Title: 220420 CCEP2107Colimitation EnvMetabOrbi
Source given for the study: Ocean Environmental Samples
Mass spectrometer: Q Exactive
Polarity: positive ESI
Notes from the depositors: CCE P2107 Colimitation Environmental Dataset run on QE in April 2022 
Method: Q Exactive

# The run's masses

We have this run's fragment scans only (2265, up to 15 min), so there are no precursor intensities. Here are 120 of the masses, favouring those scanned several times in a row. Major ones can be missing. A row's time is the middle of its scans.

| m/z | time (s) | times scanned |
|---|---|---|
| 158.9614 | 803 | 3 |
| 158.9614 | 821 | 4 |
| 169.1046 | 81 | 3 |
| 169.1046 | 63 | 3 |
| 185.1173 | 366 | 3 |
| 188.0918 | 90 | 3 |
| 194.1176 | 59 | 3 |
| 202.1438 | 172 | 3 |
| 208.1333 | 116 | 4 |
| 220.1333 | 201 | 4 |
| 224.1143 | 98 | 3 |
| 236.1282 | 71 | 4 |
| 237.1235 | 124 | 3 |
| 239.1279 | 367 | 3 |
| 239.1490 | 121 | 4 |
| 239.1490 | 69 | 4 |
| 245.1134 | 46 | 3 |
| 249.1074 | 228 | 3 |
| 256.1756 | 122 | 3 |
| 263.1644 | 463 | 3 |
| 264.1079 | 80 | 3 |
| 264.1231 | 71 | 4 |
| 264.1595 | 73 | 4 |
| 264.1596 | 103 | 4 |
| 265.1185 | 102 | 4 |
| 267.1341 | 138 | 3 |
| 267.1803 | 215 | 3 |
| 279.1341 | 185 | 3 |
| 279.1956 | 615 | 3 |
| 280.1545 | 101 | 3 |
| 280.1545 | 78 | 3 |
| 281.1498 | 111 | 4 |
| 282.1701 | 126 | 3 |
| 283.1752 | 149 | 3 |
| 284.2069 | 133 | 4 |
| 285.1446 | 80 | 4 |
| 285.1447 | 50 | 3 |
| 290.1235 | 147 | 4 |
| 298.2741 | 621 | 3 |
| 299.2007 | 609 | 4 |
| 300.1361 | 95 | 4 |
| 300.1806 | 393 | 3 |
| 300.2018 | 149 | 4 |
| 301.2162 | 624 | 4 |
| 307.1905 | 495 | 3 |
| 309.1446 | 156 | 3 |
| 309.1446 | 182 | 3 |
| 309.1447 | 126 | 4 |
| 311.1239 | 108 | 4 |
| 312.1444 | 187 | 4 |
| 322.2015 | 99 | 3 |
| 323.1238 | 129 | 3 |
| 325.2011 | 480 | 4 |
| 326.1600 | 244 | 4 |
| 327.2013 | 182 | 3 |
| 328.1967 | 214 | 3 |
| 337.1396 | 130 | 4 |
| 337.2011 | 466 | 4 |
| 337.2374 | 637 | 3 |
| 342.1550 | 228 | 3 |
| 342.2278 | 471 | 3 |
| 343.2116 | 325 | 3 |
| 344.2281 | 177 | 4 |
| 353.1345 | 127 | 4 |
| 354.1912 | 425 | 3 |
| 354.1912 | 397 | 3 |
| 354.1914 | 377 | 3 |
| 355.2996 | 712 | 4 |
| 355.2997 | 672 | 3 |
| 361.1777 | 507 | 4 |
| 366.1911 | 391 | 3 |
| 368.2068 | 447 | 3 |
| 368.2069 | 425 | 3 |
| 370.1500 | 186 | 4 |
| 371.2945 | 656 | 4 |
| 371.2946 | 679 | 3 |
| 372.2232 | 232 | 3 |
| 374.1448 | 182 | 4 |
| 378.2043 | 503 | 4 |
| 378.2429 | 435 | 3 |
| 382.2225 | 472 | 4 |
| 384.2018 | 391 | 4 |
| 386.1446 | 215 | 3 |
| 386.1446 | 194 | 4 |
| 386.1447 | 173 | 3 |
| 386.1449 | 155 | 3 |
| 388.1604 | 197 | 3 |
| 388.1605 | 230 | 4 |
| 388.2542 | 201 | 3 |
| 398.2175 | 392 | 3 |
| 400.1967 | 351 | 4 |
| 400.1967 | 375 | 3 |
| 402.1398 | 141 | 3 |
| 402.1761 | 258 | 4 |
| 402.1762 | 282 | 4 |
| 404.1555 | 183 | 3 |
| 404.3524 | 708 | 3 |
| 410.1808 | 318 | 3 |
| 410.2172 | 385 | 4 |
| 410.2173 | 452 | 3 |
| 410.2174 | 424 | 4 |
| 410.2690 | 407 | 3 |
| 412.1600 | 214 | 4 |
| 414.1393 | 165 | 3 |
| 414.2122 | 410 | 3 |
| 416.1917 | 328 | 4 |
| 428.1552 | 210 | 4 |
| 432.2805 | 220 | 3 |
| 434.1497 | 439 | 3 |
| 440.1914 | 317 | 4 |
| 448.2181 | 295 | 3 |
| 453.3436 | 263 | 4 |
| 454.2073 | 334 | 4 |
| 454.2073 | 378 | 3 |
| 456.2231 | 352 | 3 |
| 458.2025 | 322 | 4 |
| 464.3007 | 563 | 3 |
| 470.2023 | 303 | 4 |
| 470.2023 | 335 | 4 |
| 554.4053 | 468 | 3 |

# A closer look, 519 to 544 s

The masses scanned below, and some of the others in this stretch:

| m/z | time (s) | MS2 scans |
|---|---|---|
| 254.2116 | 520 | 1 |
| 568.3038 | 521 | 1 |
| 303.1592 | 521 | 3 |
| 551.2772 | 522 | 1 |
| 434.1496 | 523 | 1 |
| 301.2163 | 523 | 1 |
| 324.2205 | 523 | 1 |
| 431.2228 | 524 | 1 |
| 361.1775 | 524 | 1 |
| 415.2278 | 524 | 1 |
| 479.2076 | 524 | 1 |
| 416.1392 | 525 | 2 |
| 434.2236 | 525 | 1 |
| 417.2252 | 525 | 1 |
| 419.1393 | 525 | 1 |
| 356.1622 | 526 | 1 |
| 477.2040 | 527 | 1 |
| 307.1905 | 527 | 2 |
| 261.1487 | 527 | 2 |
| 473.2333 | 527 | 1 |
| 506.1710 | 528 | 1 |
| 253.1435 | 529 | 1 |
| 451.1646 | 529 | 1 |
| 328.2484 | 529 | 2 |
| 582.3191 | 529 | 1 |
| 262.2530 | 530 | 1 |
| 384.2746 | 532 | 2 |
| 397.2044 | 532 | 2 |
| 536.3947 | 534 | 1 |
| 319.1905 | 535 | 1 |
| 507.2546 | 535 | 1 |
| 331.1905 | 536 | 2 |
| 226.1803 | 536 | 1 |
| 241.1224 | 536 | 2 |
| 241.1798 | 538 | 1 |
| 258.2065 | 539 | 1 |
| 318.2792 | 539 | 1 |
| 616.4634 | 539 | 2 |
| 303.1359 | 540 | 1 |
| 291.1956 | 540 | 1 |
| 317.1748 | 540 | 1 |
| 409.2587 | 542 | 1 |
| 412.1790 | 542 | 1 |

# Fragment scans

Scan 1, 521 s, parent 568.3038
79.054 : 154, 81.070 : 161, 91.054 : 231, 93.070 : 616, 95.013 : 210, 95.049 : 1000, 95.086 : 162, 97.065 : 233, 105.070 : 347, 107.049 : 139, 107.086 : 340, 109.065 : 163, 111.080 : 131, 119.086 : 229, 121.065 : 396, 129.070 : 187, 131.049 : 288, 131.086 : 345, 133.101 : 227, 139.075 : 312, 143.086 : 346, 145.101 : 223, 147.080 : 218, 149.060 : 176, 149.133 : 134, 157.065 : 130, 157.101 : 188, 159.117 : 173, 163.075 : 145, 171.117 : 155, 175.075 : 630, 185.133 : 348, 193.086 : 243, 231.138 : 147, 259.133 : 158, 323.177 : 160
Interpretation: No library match. Ranked ion formulas (unconfirmed): C29H47NO8P+ 0.50. Small ions: 171.117 C13H15+, 159.117 C12H15+, 157.101 C12H13+, 149.133 C11H17+, 145.101 C11H13+, 143.086 C11H11+, 139.075 C8H11O2+, 131.086 C10H11+, 129.070 C10H9+, 121.065 C8H9O+, 119.086 C9H11+, 111.080 C7H11O+, 109.065 C7H9O+, 107.086 C8H11+, 107.049 C7H7O+, 105.070 C8H9+, 97.065 C6H9O+, 95.086 C7H11+, 95.049 C6H7O+, 95.013 C5H3O2+, 93.070 C7H9+, 91.054 C7H7+, 81.070 C6H9+, 79.054 C6H7+. Possible markers: 91.054 (benzyl or tropylium).

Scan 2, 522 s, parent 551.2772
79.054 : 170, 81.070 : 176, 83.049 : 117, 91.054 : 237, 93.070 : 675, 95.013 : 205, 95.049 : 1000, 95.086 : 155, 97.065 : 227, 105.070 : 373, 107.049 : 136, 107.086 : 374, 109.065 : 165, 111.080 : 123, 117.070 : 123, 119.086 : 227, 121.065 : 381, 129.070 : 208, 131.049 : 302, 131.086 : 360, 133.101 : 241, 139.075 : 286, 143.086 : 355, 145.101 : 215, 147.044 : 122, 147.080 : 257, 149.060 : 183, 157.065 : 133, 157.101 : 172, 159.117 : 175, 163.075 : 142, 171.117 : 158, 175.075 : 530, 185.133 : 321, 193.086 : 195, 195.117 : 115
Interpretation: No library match. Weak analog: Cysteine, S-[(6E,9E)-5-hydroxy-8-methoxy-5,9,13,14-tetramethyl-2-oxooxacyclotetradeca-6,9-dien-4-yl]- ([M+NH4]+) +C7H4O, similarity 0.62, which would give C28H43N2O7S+. Ranked ion formulas (unconfirmed): C29H44O8P+ 0.37. Small ions: 171.117 C13H15+, 159.117 C12H15+, 157.101 C12H13+, 145.101 C11H13+, 143.086 C11H11+, 139.075 C8H11O2+, 131.086 C10H11+, 129.070 C10H9+, 121.065 C8H9O+, 119.086 C9H11+, 117.070 C9H9+, 111.080 C7H11O+, 109.065 C7H9O+, 107.086 C8H11+, 107.049 C7H7O+, 105.070 C8H9+, 97.065 C6H9O+, 95.086 C7H11+, 95.049 C6H7O+, 95.013 C5H3O2+, 93.070 C7H9+, 91.054 C7H7+, 83.049 C5H7O+, 81.070 C6H9+, 79.054 C6H7+. Possible markers: 91.054 (benzyl or tropylium).

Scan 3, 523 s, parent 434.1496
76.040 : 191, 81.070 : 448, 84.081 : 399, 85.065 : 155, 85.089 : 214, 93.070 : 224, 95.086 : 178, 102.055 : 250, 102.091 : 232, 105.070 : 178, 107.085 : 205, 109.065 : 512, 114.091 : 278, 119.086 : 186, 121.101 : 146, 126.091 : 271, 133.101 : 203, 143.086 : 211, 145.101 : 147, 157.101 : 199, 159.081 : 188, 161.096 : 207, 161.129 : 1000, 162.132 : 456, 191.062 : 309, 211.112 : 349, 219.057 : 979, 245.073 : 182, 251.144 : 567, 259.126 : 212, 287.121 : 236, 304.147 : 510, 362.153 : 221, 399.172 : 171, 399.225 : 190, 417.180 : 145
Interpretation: Best ion formula, uncertain: C20H30Cl2NO5+. Another ion of the same compound would help confirm this.
Assigned peaks:
  76.040 = C2H6NO2+
  81.070 = C6H9+
  84.081 = C5H10N+
  85.065 = C5H9O+
  93.070 = C7H9+
  95.086 = C7H11+
  102.055 = C4H8NO2+
  102.091 = C5H12NO+
  105.070 = C8H9+
  107.085 = C8H11+
  109.065 = C7H9O+
  114.091 = C6H12NO+
  119.086 = C9H11+
  126.091 = C7H12NO+
  143.086 = C11H11+
  145.101 = C11H13+
  157.101 = C12H13+
  159.081 = C11H11O+
  161.096 = C11H13O+
  191.062 = C12H12Cl+
  211.112 = C15H15O+
  219.057 = C13H12ClO+
  245.073 = C12H17Cl2N+•
  251.144 = C18H19O+
  287.121 = C18H20ClO+
  304.147 = C18H23ClNO+

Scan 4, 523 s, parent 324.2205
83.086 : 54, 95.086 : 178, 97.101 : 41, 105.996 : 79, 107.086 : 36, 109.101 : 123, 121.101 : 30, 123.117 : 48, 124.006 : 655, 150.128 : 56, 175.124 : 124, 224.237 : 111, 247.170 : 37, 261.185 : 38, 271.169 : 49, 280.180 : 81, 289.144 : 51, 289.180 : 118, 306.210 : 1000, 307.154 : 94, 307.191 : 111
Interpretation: Likely formula C15H33NO4S ([M+H]+, ion C15H34NO4S+).
Assigned peaks:
  83.086 = C6H11+
  95.086 = C7H11+
  97.101 = C7H13+
  105.996 = C2H4NO2S+
  109.101 = C8H13+
  123.117 = C9H15+
  124.006 = C2H6NO3S+
  150.128 = C10H16N+
  224.237 = C15H30N+
  306.210 = C15H32NO3S+ (H2O lost)
Structure candidates for C15H33NO4S [M+H]+, most likely first:
  CCCCCCCCCCCCC(O)C(N)CS(=O)(=O)O (in silico): 0.13
  CC(C)CCCCCCCCCC(O)C(N)CS(=O)(=O)O (in silico): 0.03
  not listed: 0.84

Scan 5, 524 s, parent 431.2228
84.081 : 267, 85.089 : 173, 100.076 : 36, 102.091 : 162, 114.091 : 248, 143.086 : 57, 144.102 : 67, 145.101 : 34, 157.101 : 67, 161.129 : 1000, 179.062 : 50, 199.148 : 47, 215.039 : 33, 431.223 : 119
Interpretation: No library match. Ranked ion formulas (unconfirmed): C22H37Cl2N2O2+ 0.09. Small ions: 161.129 C7H17N2O2+, 157.101 C12H13+, 144.102 C7H14NO2+, 143.086 C11H11+, 114.091 C6H12NO+, 102.091 C5H12NO+, 84.081 C5H10N+. Possible markers: 84.081 (lysine or pipecolate immonium).

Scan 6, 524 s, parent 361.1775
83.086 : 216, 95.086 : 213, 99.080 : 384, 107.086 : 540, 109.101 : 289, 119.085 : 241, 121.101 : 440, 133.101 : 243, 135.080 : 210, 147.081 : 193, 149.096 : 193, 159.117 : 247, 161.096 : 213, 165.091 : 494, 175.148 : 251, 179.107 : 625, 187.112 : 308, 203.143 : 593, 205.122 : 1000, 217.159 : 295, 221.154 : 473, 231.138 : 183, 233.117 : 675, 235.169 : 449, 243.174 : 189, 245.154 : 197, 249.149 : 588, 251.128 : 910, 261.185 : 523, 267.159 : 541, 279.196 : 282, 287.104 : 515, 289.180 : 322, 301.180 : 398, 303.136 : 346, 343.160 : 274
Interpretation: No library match. Ranked ion formulas (unconfirmed): C17H30O6P+ 0.61. If right, neutral C17H29O6P, [M+H]+. If C17H30O6P+: fragment formulas: 303.136 C14H24O5P+, 287.104 C13H20O5P+, 279.196 C17H27O3+, 261.185 C17H25O2+, 249.149 C15H21O3+, 245.154 C16H21O2+, 235.169 C15H23O2+, 233.117 C14H17O3+, 231.138 C15H19O2+, 221.154 C14H21O2+, 217.159 C15H21O+, 205.122 C13H17O2+, 203.143 C14H19O+, 187.112 C13H15O+, 179.107 C11H15O2+, 175.148 C13H19+, 165.091 C10H13O2+, 161.096 C11H13O+, 159.117 C12H15+, 149.096 C10H13O+, 147.081 C10H11O+, 135.080 C9H11O+, 119.085 C9H11+, 109.101 C8H13+, 107.086 C8H11+, 99.080 C6H11O+, 95.086 C7H11+, 83.086 C6H11+.

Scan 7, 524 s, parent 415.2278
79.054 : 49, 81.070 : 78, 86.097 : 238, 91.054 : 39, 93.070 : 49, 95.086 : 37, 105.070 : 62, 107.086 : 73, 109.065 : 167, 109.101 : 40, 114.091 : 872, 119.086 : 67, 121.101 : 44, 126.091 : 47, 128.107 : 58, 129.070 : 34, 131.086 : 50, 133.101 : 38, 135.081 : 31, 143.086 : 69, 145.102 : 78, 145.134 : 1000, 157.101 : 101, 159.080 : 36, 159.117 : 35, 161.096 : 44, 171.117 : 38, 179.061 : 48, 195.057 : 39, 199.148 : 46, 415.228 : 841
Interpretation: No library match. No formula scored well. Small ions: 157.101 C12H13+, 145.134 C7H17N2O+, 143.086 C11H11+, 131.086 C10H11+, 128.107 C7H14NO+, 119.086 C9H11+, 114.091 C6H12NO+, 109.065 C7H9O+, 107.086 C8H11+, 105.070 C8H9+, 86.097 C5H12N+, 81.070 C6H9+. Possible markers: 86.097 (leucine or isoleucine immonium).

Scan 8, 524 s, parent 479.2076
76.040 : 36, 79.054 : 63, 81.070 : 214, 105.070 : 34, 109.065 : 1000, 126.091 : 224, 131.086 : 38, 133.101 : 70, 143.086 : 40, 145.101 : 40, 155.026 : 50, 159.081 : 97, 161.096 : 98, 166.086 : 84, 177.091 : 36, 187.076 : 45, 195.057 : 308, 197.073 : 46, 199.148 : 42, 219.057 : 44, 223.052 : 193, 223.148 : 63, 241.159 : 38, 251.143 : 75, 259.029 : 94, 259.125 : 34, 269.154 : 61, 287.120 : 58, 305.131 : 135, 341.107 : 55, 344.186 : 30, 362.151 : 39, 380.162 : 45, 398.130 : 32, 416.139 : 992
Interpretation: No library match. No formula scored well. Small ions: 166.086 C9H12NO2+, 126.091 C7H12NO+, 109.065 C7H9O+, 81.070 C6H9+, 79.054 C6H7+.

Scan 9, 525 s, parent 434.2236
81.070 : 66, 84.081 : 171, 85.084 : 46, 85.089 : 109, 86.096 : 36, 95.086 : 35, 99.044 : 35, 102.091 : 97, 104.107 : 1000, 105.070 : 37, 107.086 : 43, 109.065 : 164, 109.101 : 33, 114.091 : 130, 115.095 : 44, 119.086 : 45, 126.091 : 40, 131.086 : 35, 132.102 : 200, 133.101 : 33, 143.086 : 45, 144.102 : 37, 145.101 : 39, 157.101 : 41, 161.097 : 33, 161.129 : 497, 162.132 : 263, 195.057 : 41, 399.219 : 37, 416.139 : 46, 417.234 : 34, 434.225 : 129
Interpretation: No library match. No formula scored well. Small ions: 161.129 C7H17N2O2+, 132.102 C6H14NO2+, 114.091 C6H12NO+, 109.065 C7H9O+, 104.107 C5H14NO+, 102.091 C5H12NO+, 84.081 C5H10N+, 81.070 C6H9+. Possible markers: 104.107 (choline), 84.081 (lysine or pipecolate immonium).

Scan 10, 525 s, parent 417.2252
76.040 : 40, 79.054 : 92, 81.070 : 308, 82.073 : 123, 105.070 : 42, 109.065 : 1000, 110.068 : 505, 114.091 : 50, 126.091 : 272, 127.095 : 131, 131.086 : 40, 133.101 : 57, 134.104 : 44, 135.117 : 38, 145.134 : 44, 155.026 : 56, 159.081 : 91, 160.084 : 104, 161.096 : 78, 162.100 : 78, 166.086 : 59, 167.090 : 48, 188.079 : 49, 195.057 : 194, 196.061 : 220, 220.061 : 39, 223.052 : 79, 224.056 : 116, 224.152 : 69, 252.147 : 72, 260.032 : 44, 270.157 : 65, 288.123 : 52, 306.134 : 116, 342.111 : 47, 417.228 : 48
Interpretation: Best ion formula, uncertain: C22H34NaO6+. Another ion of the same compound would help confirm this. Much of the strong signal is not assigned to this ion.

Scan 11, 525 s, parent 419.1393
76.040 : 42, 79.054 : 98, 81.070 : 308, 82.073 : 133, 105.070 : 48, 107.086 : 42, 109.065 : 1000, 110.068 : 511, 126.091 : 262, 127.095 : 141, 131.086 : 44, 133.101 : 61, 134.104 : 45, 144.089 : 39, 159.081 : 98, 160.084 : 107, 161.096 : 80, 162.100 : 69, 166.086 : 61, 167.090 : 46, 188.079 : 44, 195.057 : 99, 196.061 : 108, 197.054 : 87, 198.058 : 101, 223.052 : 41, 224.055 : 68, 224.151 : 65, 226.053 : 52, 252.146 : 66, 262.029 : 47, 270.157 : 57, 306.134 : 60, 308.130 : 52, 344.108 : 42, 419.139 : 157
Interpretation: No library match. No formula scored well. Small ions: 166.086 C9H12NO2+, 126.091 C7H12NO+, 109.065 C7H9O+, 81.070 C6H9+, 79.054 C6H7+.

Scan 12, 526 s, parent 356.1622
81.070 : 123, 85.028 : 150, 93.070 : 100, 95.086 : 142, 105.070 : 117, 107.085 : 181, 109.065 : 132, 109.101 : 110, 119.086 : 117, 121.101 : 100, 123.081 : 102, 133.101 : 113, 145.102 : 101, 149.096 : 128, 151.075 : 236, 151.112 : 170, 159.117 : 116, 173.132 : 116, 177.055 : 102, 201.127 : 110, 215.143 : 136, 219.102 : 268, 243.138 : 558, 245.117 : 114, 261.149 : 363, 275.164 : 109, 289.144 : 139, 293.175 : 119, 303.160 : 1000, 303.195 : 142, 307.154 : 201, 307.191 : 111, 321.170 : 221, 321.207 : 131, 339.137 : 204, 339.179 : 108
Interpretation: Probably not a sample metabolite as such: calcium adduct ion, CaC15H28N2O5+.

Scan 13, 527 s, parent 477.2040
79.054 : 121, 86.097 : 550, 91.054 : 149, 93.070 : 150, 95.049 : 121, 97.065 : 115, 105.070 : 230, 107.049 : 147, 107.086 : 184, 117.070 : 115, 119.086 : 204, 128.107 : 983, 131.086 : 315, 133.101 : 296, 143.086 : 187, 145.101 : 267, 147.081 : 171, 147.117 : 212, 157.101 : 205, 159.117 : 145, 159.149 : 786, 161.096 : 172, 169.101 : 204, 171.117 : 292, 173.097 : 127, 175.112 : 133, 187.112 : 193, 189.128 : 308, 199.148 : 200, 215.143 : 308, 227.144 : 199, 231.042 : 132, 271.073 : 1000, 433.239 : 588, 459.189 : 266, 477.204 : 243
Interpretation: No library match. No formula scored well. Small ions: 171.117 C13H15+, 169.101 C13H13+, 159.149 C8H19N2O+, 157.101 C12H13+, 147.117 C11H15+, 145.101 C11H13+, 143.086 C11H11+, 131.086 C10H11+, 128.107 C7H14NO+, 119.086 C9H11+, 117.070 C9H9+, 107.086 C8H11+, 107.049 C7H7O+, 105.070 C8H9+, 97.065 C6H9O+, 95.049 C6H7O+, 93.070 C7H9+, 91.054 C7H7+, 86.097 C5H12N+, 79.054 C6H7+. Possible markers: 86.097 (leucine or isoleucine immonium).

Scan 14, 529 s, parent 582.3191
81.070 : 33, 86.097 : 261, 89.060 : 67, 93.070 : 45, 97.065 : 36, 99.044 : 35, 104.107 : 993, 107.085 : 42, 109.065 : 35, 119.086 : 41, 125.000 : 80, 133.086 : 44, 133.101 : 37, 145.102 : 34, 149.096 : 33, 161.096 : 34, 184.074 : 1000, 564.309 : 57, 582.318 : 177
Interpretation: Best ion formula, uncertain: C30H49NO8P+.
Assigned peaks:
  86.097 = C5H12N+
  93.070 = C7H9+
  104.107 = C5H14NO+
  107.085 = C8H11+
  119.086 = C9H11+
  125.000 = C2H6O4P+
  184.074 = C5H15NO4P+
  564.309 = C30H47NO7P+ (H2O lost)
  582.318 = precursor

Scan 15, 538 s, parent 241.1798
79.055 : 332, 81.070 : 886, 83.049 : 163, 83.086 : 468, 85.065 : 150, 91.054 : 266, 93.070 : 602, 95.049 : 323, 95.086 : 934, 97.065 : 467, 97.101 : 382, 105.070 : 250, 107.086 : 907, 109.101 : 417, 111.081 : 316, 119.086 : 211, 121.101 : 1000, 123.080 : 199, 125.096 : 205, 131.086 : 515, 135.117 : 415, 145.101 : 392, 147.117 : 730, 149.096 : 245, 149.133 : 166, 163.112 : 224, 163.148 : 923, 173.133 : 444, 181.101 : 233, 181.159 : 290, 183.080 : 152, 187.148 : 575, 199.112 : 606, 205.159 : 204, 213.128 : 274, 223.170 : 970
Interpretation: The ion is C14H25O3+.
Assigned peaks:
  79.055 = C6H7+ (C8H18O3 lost)
  81.070 = C6H9+ (C8H16O3 lost)
  83.049 = C5H7O+ (C9H18O2 lost)
  83.086 = C6H11+ (C8H14O3 lost)
  85.065 = C5H9O+ (C9H16O2 lost)
  91.054 = C7H7+
  93.070 = C7H9+ (C7H16O3 lost)
  95.049 = C6H7O+ (C8H18O2 lost)
  95.086 = C7H11+ (C7H14O3 lost)
  97.065 = C6H9O+ (C8H16O2 lost)
  97.101 = C7H13+ (C7H12O3 lost)
  105.070 = C8H9+
  107.086 = C8H11+ (C6H14O3 lost)
  109.101 = C8H13+ (C6H12O3 lost)
  111.081 = C7H11O+ (C7H14O2 lost)
  119.086 = C9H11+
  123.080 = C8H11O+ (C6H14O2 lost)
  125.096 = C8H13O+ (C6H12O2 lost)
  131.086 = C10H11+
  135.117 = C10H15+ (C4H10O3 lost)
  145.101 = C11H13+
  147.117 = C11H15+
  149.133 = C11H17+ (C3H8O3 lost)
  163.112 = C11H15O+
  163.148 = C12H19+ (C2H6O3 lost)
  173.133 = C13H17+
  181.159 = C12H21O+ (C2H4O2 lost)
  187.148 = C14H19+ (3 H2O lost)
  205.159 = C14H21O+ (2 H2O lost)
  223.170 = C14H23O2+ (H2O lost)

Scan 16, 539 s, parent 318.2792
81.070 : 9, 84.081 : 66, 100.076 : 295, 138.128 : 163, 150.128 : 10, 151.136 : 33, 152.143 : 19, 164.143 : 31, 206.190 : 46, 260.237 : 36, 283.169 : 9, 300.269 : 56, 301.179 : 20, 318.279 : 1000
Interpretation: The ion is C21H36NO+.
Assigned peaks:
  84.081 = C5H10N+
  100.076 = C5H10NO+
  138.128 = C9H16N+ (C12H20O lost)
  152.143 = C10H18N+ (C11H18O lost)
  164.143 = C11H18N+ (C10H18O lost)
  206.190 = C14H24N+ (C7H12O lost)
  260.237 = C18H30N+ (C3H6O lost)
  300.269 = C21H34N+ (H2O lost)
  318.279 = precursor

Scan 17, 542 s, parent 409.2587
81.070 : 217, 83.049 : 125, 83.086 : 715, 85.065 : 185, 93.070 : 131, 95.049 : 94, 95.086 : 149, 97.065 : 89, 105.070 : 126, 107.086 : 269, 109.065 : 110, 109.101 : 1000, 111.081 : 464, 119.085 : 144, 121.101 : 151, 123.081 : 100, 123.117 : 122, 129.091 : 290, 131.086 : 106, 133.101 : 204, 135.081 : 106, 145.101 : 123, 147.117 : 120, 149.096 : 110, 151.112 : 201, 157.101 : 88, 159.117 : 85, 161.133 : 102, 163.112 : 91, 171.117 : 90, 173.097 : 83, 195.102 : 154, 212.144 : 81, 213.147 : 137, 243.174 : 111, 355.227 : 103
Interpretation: Likely formula C23H36O6 ([M+H]+, ion C23H37O6+).
Assigned peaks:
  81.070 = C6H9+
  83.049 = C5H7O+
  83.086 = C6H11+
  85.065 = C5H9O+
  93.070 = C7H9+
  95.049 = C6H7O+
  95.086 = C7H11+
  97.065 = C6H9O+
  105.070 = C8H9+
  107.086 = C8H11+
  109.065 = C7H9O+
  109.101 = C8H13+
  111.081 = C7H11O+
  119.085 = C9H11+
  123.081 = C8H11O+
  123.117 = C9H15+
  129.091 = C7H13O2+
  131.086 = C10H11+
  135.081 = C9H11O+
  145.101 = C11H13+
  147.117 = C11H15+
  149.096 = C10H13O+
  151.112 = C10H15O+
  157.101 = C12H13+
  159.117 = C12H15+
  161.133 = C12H17+
  163.112 = C11H15O+
  171.117 = C13H15+
  173.097 = C12H13O+
  195.102 = C11H15O3+
  243.174 = C17H23O+ (C6H14O5 lost)
  355.227 = C23H31O3+ (3 H2O lost)

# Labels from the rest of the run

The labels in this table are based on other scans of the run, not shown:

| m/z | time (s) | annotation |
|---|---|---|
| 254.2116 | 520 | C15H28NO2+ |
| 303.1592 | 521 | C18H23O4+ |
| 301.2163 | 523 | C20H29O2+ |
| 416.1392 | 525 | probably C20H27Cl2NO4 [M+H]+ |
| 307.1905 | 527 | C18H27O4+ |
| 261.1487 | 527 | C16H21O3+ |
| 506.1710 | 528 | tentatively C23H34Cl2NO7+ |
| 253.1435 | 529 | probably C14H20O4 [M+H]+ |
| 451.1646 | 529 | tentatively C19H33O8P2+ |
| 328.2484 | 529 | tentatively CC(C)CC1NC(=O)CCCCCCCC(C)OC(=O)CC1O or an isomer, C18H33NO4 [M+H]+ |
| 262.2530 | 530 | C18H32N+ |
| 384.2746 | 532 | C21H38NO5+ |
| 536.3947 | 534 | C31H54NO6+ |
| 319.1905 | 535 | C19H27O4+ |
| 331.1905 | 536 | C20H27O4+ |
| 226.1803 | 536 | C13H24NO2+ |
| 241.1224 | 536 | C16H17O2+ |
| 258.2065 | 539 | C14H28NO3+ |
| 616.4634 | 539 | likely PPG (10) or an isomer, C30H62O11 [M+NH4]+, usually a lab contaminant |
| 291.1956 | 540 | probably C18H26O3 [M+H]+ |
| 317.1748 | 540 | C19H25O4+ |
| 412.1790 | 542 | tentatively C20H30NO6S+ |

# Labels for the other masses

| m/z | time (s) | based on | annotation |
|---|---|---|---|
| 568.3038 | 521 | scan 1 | unknown |
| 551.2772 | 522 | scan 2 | unknown |
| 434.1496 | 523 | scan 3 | tentatively C20H30Cl2NO5+ |
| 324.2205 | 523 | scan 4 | probably C15H33NO4S [M+H]+ |
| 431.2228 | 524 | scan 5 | unknown |
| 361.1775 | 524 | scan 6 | unknown |
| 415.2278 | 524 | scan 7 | unknown |
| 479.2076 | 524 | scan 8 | unknown |
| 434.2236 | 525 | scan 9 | unknown |
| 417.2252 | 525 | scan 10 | tentatively C22H34NaO6+ (the spectrum may be mixed) |
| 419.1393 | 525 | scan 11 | unknown |
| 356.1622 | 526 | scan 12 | probably a calcium adduct ion |
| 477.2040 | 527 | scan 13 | unknown |
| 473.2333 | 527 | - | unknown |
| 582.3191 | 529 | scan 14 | tentatively C30H49NO8P+ |
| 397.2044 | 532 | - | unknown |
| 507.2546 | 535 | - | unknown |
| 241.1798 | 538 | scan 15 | C14H25O3+ |
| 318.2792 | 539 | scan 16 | C21H36NO+ |
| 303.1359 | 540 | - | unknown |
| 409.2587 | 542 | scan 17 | probably C23H36O6 [M+H]+ |